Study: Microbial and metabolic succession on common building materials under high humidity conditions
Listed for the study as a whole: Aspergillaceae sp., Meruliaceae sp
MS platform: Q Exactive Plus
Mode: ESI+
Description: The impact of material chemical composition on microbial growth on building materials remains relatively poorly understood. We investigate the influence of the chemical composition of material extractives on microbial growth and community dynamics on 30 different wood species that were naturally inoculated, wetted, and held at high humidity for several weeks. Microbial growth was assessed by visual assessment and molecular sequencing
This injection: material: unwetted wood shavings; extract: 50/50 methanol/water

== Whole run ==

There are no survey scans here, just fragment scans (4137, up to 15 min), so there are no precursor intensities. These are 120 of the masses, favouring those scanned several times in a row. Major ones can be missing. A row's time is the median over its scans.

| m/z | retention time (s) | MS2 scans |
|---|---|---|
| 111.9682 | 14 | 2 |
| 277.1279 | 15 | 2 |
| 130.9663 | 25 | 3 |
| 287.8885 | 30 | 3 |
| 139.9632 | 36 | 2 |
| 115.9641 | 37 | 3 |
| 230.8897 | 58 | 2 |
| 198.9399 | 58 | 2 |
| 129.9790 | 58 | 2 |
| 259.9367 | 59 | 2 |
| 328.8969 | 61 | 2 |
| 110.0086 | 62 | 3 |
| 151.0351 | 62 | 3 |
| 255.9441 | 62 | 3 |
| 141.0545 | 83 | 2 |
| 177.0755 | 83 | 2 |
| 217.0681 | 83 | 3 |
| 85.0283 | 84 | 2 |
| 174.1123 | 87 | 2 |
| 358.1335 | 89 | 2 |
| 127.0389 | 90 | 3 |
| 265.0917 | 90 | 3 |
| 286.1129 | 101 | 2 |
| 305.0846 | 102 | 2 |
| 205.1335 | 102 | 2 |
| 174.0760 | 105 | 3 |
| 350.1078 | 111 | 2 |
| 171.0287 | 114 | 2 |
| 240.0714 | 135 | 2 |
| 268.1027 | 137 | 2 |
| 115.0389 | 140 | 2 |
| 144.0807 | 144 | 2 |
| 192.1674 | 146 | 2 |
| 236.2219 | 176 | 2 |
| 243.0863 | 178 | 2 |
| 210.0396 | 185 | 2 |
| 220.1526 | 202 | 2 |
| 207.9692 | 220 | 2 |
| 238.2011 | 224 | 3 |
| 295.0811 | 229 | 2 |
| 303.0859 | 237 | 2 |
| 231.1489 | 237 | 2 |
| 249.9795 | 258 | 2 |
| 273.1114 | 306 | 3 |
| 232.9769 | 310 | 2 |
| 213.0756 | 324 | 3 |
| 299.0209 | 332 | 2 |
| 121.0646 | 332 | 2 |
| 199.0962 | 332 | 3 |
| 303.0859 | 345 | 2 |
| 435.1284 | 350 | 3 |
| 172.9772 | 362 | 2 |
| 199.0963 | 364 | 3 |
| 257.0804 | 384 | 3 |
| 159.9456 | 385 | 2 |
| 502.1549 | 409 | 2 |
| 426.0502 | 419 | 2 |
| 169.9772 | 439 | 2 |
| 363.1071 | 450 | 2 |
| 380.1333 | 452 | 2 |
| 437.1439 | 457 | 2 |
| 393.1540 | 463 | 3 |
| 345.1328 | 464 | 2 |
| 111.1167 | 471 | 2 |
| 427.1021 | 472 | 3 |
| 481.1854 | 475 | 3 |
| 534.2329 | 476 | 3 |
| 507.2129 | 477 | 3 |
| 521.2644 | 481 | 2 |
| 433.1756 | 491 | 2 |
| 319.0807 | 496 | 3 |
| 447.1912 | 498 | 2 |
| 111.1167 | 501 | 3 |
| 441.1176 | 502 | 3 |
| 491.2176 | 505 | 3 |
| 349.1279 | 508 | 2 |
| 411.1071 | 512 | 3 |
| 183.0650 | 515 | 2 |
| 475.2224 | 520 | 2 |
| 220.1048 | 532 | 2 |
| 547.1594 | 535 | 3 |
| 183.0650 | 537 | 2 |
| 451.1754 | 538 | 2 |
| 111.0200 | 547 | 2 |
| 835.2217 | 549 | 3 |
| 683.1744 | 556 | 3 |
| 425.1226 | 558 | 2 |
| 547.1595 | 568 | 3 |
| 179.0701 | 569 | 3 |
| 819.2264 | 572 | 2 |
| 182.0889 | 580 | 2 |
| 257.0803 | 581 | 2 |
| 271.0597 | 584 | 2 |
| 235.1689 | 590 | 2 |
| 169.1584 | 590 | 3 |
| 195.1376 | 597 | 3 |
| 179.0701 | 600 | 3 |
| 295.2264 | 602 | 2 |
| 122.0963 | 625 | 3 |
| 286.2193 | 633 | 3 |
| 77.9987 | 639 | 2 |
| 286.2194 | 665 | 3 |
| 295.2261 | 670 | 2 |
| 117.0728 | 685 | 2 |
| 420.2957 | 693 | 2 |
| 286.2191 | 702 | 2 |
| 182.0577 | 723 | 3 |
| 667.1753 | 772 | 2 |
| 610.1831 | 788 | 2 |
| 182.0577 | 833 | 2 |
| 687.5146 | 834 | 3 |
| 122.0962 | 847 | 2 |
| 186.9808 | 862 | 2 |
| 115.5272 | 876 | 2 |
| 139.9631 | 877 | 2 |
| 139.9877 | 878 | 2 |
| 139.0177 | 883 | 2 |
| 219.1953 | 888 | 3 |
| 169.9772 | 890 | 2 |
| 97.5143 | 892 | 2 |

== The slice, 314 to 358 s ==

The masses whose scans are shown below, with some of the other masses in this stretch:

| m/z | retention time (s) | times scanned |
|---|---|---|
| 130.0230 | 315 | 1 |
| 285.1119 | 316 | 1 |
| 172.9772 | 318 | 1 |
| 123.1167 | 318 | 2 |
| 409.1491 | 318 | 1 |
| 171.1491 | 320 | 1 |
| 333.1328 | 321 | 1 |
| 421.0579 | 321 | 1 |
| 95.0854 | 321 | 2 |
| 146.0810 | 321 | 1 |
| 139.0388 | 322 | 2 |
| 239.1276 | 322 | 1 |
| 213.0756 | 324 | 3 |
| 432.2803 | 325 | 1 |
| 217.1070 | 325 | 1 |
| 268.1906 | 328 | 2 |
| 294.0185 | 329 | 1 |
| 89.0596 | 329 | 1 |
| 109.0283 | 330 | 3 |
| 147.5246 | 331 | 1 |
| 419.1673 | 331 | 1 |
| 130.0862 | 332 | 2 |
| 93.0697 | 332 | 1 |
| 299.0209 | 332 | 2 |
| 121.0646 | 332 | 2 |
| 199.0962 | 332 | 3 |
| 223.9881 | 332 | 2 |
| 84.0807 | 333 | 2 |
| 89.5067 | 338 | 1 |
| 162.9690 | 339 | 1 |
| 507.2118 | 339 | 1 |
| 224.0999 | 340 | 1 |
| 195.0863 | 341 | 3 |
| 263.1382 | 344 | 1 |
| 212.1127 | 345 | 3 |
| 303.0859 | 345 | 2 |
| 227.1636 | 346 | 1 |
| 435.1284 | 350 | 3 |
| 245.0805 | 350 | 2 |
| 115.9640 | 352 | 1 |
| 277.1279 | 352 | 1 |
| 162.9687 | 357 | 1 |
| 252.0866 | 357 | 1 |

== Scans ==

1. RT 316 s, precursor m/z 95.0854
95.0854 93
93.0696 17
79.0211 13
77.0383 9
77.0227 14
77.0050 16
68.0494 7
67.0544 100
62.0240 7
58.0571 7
Composition C7H11+; not identified further. Possibly formed in the source. (p = 1.00)

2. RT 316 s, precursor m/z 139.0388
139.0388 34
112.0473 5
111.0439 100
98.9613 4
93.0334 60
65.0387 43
Composition C7H7O3+; not identified further. (p = 1.00)

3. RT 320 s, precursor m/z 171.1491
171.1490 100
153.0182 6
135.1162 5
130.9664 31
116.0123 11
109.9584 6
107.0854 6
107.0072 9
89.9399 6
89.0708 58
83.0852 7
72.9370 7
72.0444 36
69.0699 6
Assigned product ions: 89.0708 C3H9N2O+, 83.0852 C6H11+, 72.0444 C3H6NO+, 69.0699 C5H9+. [M+H]+ of C9H18N2O; a weak lead is 3-Cyclohexyl-1,1-dimethylurea, CN(C)C(=O)NC1CCCCC1 or something close to it. (p = 0.54).
Possible structures for C9H18N2O [M+H]+ (probability): 3-Cyclohexyl-1,1-dimethylurea, CN(C)C(=O)NC1CCCCC1 41% | none of these 59%

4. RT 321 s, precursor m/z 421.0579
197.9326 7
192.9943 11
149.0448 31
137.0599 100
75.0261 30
By mass alone: 137.0599 C8H9O2+. Ranked ion formulas (unconfirmed): C19H17O9S+ 0.34. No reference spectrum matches.

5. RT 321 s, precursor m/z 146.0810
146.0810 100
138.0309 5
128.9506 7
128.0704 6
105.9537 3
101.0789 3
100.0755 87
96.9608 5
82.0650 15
Assigned ions: 100.0755 C5H10NO+, 82.0650 C5H8N+. Likely formula C6H11NO3 ([M+H]+, ion C6H12NO3+). (p = 0.98). Class: Carboxylic acids and derivatives.
Possible structures for C6H11NO3 [M+H]+ (probability): CN1CC(O)CC1C(=O)O 7% | O=C(O)C1CCC(O)CN1 6% | none of these 87%

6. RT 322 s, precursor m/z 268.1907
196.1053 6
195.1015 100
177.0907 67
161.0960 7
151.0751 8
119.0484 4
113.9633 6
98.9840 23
Peaks explained: 195.1015 C11H15O3+, 151.0751 C9H11O2+, 119.0484 C8H7O+. Composition C15H26NO3+; not identified further. (p = 0.99)

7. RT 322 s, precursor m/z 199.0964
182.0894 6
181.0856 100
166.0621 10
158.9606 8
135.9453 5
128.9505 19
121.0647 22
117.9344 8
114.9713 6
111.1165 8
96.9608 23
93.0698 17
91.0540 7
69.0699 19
Fragments: 181.0856 C10H13O3+, 121.0647 C8H9O+, 111.1165 C8H15+, 93.0698 C7H9+, 91.0540 C7H7+, 69.0699 C5H9+. Likely formula C10H14O4 ([M+H]+, ion C10H15O4+). (p = 0.99) Class: Phenols.

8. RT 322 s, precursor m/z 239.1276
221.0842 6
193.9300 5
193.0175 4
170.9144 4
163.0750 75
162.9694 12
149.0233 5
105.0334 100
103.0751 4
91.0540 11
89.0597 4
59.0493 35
Peaks explained: 163.0750 C10H11O2+, 105.0334 C7H5O+. Likely formula C13H18O4 ([M+H]+, ion C13H19O4+). (p = 0.98).
Possible structures for C13H18O4 [M+H]+ (probability): 2-[2-(2-methoxyethoxy)ethoxy]-1-phenylethanone, COCCOCCOCC(=O)c1ccccc1 14% | 1-(2-hydroxypropoxy)propan-2-yl benzoate, CC(O)COCC(C)OC(=O)c1ccccc1 9% | none of these 77%

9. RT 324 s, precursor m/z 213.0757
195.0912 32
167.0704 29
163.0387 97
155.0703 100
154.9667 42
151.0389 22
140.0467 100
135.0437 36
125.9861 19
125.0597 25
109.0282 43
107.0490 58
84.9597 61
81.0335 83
Assigned product ions: 163.0387 C9H7O3+, 155.0703 C8H11O3+, 135.0437 C8H7O2+, 109.0282 C6H5O2+, 107.0490 C7H7O+, 81.0335 C5H5O+. Likely formula C10H12O5 ([M+H]+, ion C10H13O5+). (p = 0.98).
Possible structures for C10H12O5 [M+H]+ (probability): Danielone, COc1cc(C(=O)CO)cc(OC)c1O 34% | none of these 66%

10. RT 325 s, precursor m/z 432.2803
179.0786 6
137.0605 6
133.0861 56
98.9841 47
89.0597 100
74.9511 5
Fragment formulas: 137.0605 C8H9O2+, 133.0861 C6H13O3+, 89.0597 C4H9O2+. [M+NH4]+ of C18H38O10, probably Nonaethylene glycol, OCCOCCOCCOCCOCCOCCOCCOCCOCCO. (p = 0.88). Class: Organooxygen compounds.
Possible structures for C18H38O10 [M+NH4]+ (probability): Nonaethylene glycol, OCCOCCOCCOCCOCCOCCOCCOCCOCCO 88% | none of these 12%

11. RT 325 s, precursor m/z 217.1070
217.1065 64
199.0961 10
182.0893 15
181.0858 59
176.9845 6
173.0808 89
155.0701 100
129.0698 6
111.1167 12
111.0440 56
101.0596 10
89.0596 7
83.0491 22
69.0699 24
Fragment formulas: 181.0858 C10H13O3+, 173.0808 C8H13O4+, 155.0701 C8H11O3+, 111.0440 C6H7O2+. Composition C10H17O5+; not identified further. (p = 0.99)

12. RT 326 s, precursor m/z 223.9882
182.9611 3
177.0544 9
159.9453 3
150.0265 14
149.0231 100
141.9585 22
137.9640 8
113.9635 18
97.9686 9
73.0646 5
Likely inorganic or metal-containing ion. (p = 0.80)

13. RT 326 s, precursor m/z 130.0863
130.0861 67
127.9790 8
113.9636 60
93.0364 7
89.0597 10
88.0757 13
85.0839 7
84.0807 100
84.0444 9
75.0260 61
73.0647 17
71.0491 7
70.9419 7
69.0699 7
Fragments: 89.0597 C4H9O2+, 88.0757 C4H10NO+, 84.0807 C5H10N+, 84.0444 C4H6NO+, 73.0647 C4H9O+, 71.0491 C4H7O+. Likely formula C6H11NO2 ([M+H]+, ion C6H12NO2+). (p = 0.96).
Possible structures for C6H11NO2 [M+H]+ (probability): Pipecolic acid, O=C(O)C1CCCCN1 11% | cycloleucine, NC1(C(=O)O)CCCC1 4% | none of these 85%

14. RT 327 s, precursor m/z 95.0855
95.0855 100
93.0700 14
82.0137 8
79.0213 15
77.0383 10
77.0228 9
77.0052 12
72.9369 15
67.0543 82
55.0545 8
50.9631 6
Composition C7H11+; not identified further. Possibly formed in the source. (p = 1.00)

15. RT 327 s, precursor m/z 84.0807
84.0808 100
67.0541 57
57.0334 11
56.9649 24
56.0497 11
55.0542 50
Assigned ions: 67.0541 C5H7+, 56.0497 C3H6N+, 55.0542 C4H7+. Likely formula C5H9N ([M+H]+, ion C5H10N+). (p = 0.92).
Possible structures for C5H9N [M+H]+ (probability): 1,2,3,6-Tetrahydropyridine, C1=CCNCC1 13% | 3-methyl-2-azabicyclo[2.1.0]pentane, CC1NC2CC12 11% | 5-methyl-1-azaspiro[2.2]pentane, CC1CC12CN2 11% | 3-azabicyclo[3.1.0]hexane, C1NCC2CC12 6% | none of these 59%

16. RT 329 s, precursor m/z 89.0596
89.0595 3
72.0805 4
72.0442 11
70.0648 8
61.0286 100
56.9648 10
Composition C4H9O2+; not identified further. Possibly formed in the source. (p = 0.98)

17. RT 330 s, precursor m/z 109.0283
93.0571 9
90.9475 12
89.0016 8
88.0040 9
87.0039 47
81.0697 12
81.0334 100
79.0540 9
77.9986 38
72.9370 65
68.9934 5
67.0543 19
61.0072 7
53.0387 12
Neutral losses: CO to 81.0334. Assigned ions: 81.0334 C5H5O+, 53.0387 C4H5+. Composition C6H5O2+; not identified further. Possibly formed in the source.

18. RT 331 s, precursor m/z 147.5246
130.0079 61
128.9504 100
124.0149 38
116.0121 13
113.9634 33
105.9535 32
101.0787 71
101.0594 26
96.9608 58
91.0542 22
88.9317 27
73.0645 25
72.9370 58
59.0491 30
No confident formula. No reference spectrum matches.

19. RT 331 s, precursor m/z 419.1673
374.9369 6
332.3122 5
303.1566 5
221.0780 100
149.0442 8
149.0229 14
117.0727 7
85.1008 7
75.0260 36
Comes out with scan 7, and together they fit one molecule, C10H14O4, as [M+H]+ there and [2M+Na]+ here. The ion is then C20H28NaO8+.

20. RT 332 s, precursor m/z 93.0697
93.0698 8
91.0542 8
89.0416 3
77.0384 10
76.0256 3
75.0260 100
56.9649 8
Composition C7H9+; not identified further. Much of the strong signal is not assigned to this ion.

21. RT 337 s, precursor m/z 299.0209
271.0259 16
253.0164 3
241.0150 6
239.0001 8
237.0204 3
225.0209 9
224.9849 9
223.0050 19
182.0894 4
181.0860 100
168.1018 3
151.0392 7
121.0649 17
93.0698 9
Neutral losses: CO to 271.0259. By mass alone: 121.0649 C8H9O+, 93.0698 C7H9+. No confident formula. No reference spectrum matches.

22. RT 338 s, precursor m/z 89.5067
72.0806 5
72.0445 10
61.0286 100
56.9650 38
No confident formula. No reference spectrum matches.

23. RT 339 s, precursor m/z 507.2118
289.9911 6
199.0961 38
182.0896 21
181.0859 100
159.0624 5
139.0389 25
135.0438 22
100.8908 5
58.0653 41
Ranked ion formulas (unconfirmed): C28H31N2O7+ 0.61. Under C28H31N2O7+: peaks explained: 199.0961 C10H15O4+, 181.0859 C10H13O3+, 139.0389 C7H7O3+, 58.0653 C3H8N+. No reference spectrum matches.

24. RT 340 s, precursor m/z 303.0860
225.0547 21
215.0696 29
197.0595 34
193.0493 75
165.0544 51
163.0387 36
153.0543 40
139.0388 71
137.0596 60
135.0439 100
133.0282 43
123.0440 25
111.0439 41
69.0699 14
Fragment formulas: 193.0493 C10H9O4+, 139.0388 C7H7O3+, 135.0439 C8H7O2+. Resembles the [M+H]+ spectrum of Claussequinone (COc1cc(O)c(C2=Cc3ccc(O)cc3OC2)cc1O, m/z 287.0914); the precursor differs by +O. So [M+H]+ of C16H14O6. The scaffold is a hypothesis.

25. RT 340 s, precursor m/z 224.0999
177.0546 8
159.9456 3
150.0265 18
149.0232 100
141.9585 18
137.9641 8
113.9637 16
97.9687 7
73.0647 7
[M+H]+ of C12H14O4, probably Diethyl phthalate, CCOC(=O)c1ccccc1C(=O)OCC. The selected precursor is its M+1 isotope peak. (p = 0.82)

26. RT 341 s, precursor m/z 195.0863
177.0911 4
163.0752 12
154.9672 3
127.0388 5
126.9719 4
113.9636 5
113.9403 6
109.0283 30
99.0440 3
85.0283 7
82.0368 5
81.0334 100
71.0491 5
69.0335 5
Assigned ions: 109.0283 C6H5O2+, 85.0283 C4H5O2+, 81.0334 C5H5O+, 71.0491 C4H7O+. [M+H]+ of C7H14O6; a weak lead is Quebrachitol, COC1C(O)C(O)C(O)C(O)C1O or something close to it. (p = 0.50). Class: Organooxygen compounds.
Possible structures for C7H14O6 [M+H]+ (probability): Quebrachitol, COC1C(O)C(O)C(O)C(O)C1O 21% | none of these 79%

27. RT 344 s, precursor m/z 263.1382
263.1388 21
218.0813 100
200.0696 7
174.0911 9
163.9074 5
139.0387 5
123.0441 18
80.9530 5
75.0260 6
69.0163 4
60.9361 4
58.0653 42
Neutral losses: C2H7N to 218.0813. Ranked ion formulas (unconfirmed): C14H19N2O3+ 0.68. Under C14H19N2O3+: assigned product ions: 218.0813 C12H12NO3+, 123.0441 C7H7O2+, 58.0653 C3H8N+. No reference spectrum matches.

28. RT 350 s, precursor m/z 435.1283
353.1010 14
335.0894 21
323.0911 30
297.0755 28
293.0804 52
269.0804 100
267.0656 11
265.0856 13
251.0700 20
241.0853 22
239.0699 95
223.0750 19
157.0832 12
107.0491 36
Fragment formulas: 293.0804 C18H13O4+, 269.0804 C16H13O4+, 239.0699 C15H11O3+, 107.0491 C7H7O+. Composition C21H23O10+; not identified further. (p = 0.99)

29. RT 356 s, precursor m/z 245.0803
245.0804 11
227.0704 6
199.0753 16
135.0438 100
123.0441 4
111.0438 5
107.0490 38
Fragment formulas: 227.0704 C14H11O3+, 199.0753 C13H11O2+, 135.0438 C8H7O2+, 123.0441 C7H7O2+, 111.0438 C6H7O2+, 107.0490 C7H7O+. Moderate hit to piceatannol, Oc1cc(O)cc(C=Cc2ccc(O)c(O)c2)c1; C14H12O4 as [M+H]+. The formula is firmer than the structure.

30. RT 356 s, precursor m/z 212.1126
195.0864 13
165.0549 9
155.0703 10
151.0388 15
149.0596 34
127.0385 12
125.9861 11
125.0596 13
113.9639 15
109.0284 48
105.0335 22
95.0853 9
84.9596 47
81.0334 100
Neutral losses: NH3 to 195.0864. Assigned product ions: 195.0864 C7H15O6+, 127.0385 C6H7O3+, 109.0284 C6H5O2+, 105.0335 C7H5O+, 81.0334 C5H5O+. Likely Quebrachitol, COC1C(O)C(O)C(O)C(O)C1O or a close isomer (C7H14O6, [M+NH4]+). (p = 0.71).
Possible structures for C7H14O6 [M+NH4]+ (probability): Quebrachitol, COC1C(O)C(O)C(O)C(O)C1O 21% | none of these 79%

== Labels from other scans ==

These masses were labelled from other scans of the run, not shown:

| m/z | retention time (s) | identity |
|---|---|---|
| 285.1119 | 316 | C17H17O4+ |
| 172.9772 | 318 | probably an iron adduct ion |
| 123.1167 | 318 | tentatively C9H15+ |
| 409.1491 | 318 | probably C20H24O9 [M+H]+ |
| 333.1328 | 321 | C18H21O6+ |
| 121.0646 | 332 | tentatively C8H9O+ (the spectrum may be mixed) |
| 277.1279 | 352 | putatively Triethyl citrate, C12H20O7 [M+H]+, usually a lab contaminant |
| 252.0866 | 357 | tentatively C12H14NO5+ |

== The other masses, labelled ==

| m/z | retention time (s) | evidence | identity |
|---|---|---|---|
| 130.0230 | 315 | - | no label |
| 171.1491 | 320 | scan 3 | tentatively 3-Cyclohexyl-1,1-dimethylurea or an isomer, C9H18N2O [M+H]+ |
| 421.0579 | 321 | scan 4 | no label |
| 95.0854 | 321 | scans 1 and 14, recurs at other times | C7H11+ (perhaps background, or a peak's tail) |
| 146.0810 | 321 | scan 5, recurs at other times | probably C6H11NO3 [M+H]+ (perhaps background, or a peak's tail) |
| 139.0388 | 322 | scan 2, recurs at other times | C7H7O3+ (perhaps background, or a peak's tail) |
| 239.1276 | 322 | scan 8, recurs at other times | probably C13H18O4 [M+H]+ (perhaps background, or a peak's tail) |
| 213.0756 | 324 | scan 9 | probably C10H12O5 [M+H]+ |
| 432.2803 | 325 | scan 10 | likely Nonaethylene glycol, C18H38O10 [M+NH4]+, usually a lab contaminant |
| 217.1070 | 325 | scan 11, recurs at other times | C10H17O5+ (perhaps background, or a peak's tail) |
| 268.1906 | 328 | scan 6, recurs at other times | C15H26NO3+ (perhaps background, or a peak's tail) |
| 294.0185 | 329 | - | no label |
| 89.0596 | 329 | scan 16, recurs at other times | C4H9O2+ (perhaps background, or a peak's tail) |
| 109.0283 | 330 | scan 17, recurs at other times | probably C6H5O2+ (perhaps background, or a peak's tail) |
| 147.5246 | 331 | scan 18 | no label |
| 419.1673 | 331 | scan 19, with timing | probably [2M+Na]+ of the molecule that gives 199.0962 (C10H14O4) |
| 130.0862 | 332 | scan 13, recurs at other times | probably C6H11NO2 [M+H]+ (perhaps background, or a peak's tail) |
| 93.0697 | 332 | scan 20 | probably C7H9+ (the spectrum may be mixed) |
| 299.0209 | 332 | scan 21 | no label |
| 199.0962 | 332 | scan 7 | probably C10H14O4 [M+H]+ |
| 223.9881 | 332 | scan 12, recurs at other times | probably an inorganic or metal-containing ion (perhaps background, or a peak's tail) |
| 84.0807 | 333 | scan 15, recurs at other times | probably C5H9N [M+H]+ (perhaps background, or a peak's tail) |
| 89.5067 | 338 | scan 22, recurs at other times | no label (perhaps background, or a peak's tail) |
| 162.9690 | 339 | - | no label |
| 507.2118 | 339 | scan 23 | no label |
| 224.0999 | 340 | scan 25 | perhaps an isotope peak of C12H15O4+ |
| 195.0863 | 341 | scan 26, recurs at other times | tentatively Quebrachitol or an isomer, C7H14O6 [M+H]+ (perhaps background, or a peak's tail) |
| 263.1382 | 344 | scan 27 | no label |
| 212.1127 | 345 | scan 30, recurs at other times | likely Quebrachitol or an isomer, C7H14O6 [M+NH4]+ (perhaps background, or a peak's tail) |
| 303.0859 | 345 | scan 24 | probably C16H14O6 [M+H]+ |
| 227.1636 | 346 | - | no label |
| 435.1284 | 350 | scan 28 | C21H23O10+ |
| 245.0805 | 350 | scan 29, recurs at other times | tentatively piceatannol or an isomer, C14H12O4 [M+H]+ (perhaps background, or a peak's tail) |
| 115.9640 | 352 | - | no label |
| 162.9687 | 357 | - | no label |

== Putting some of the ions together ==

- At 332 s, 2 masses probably come from one molecule, C10H14O4: 199.0962 [M+H]+ and 419.1673 [2M+Na]+.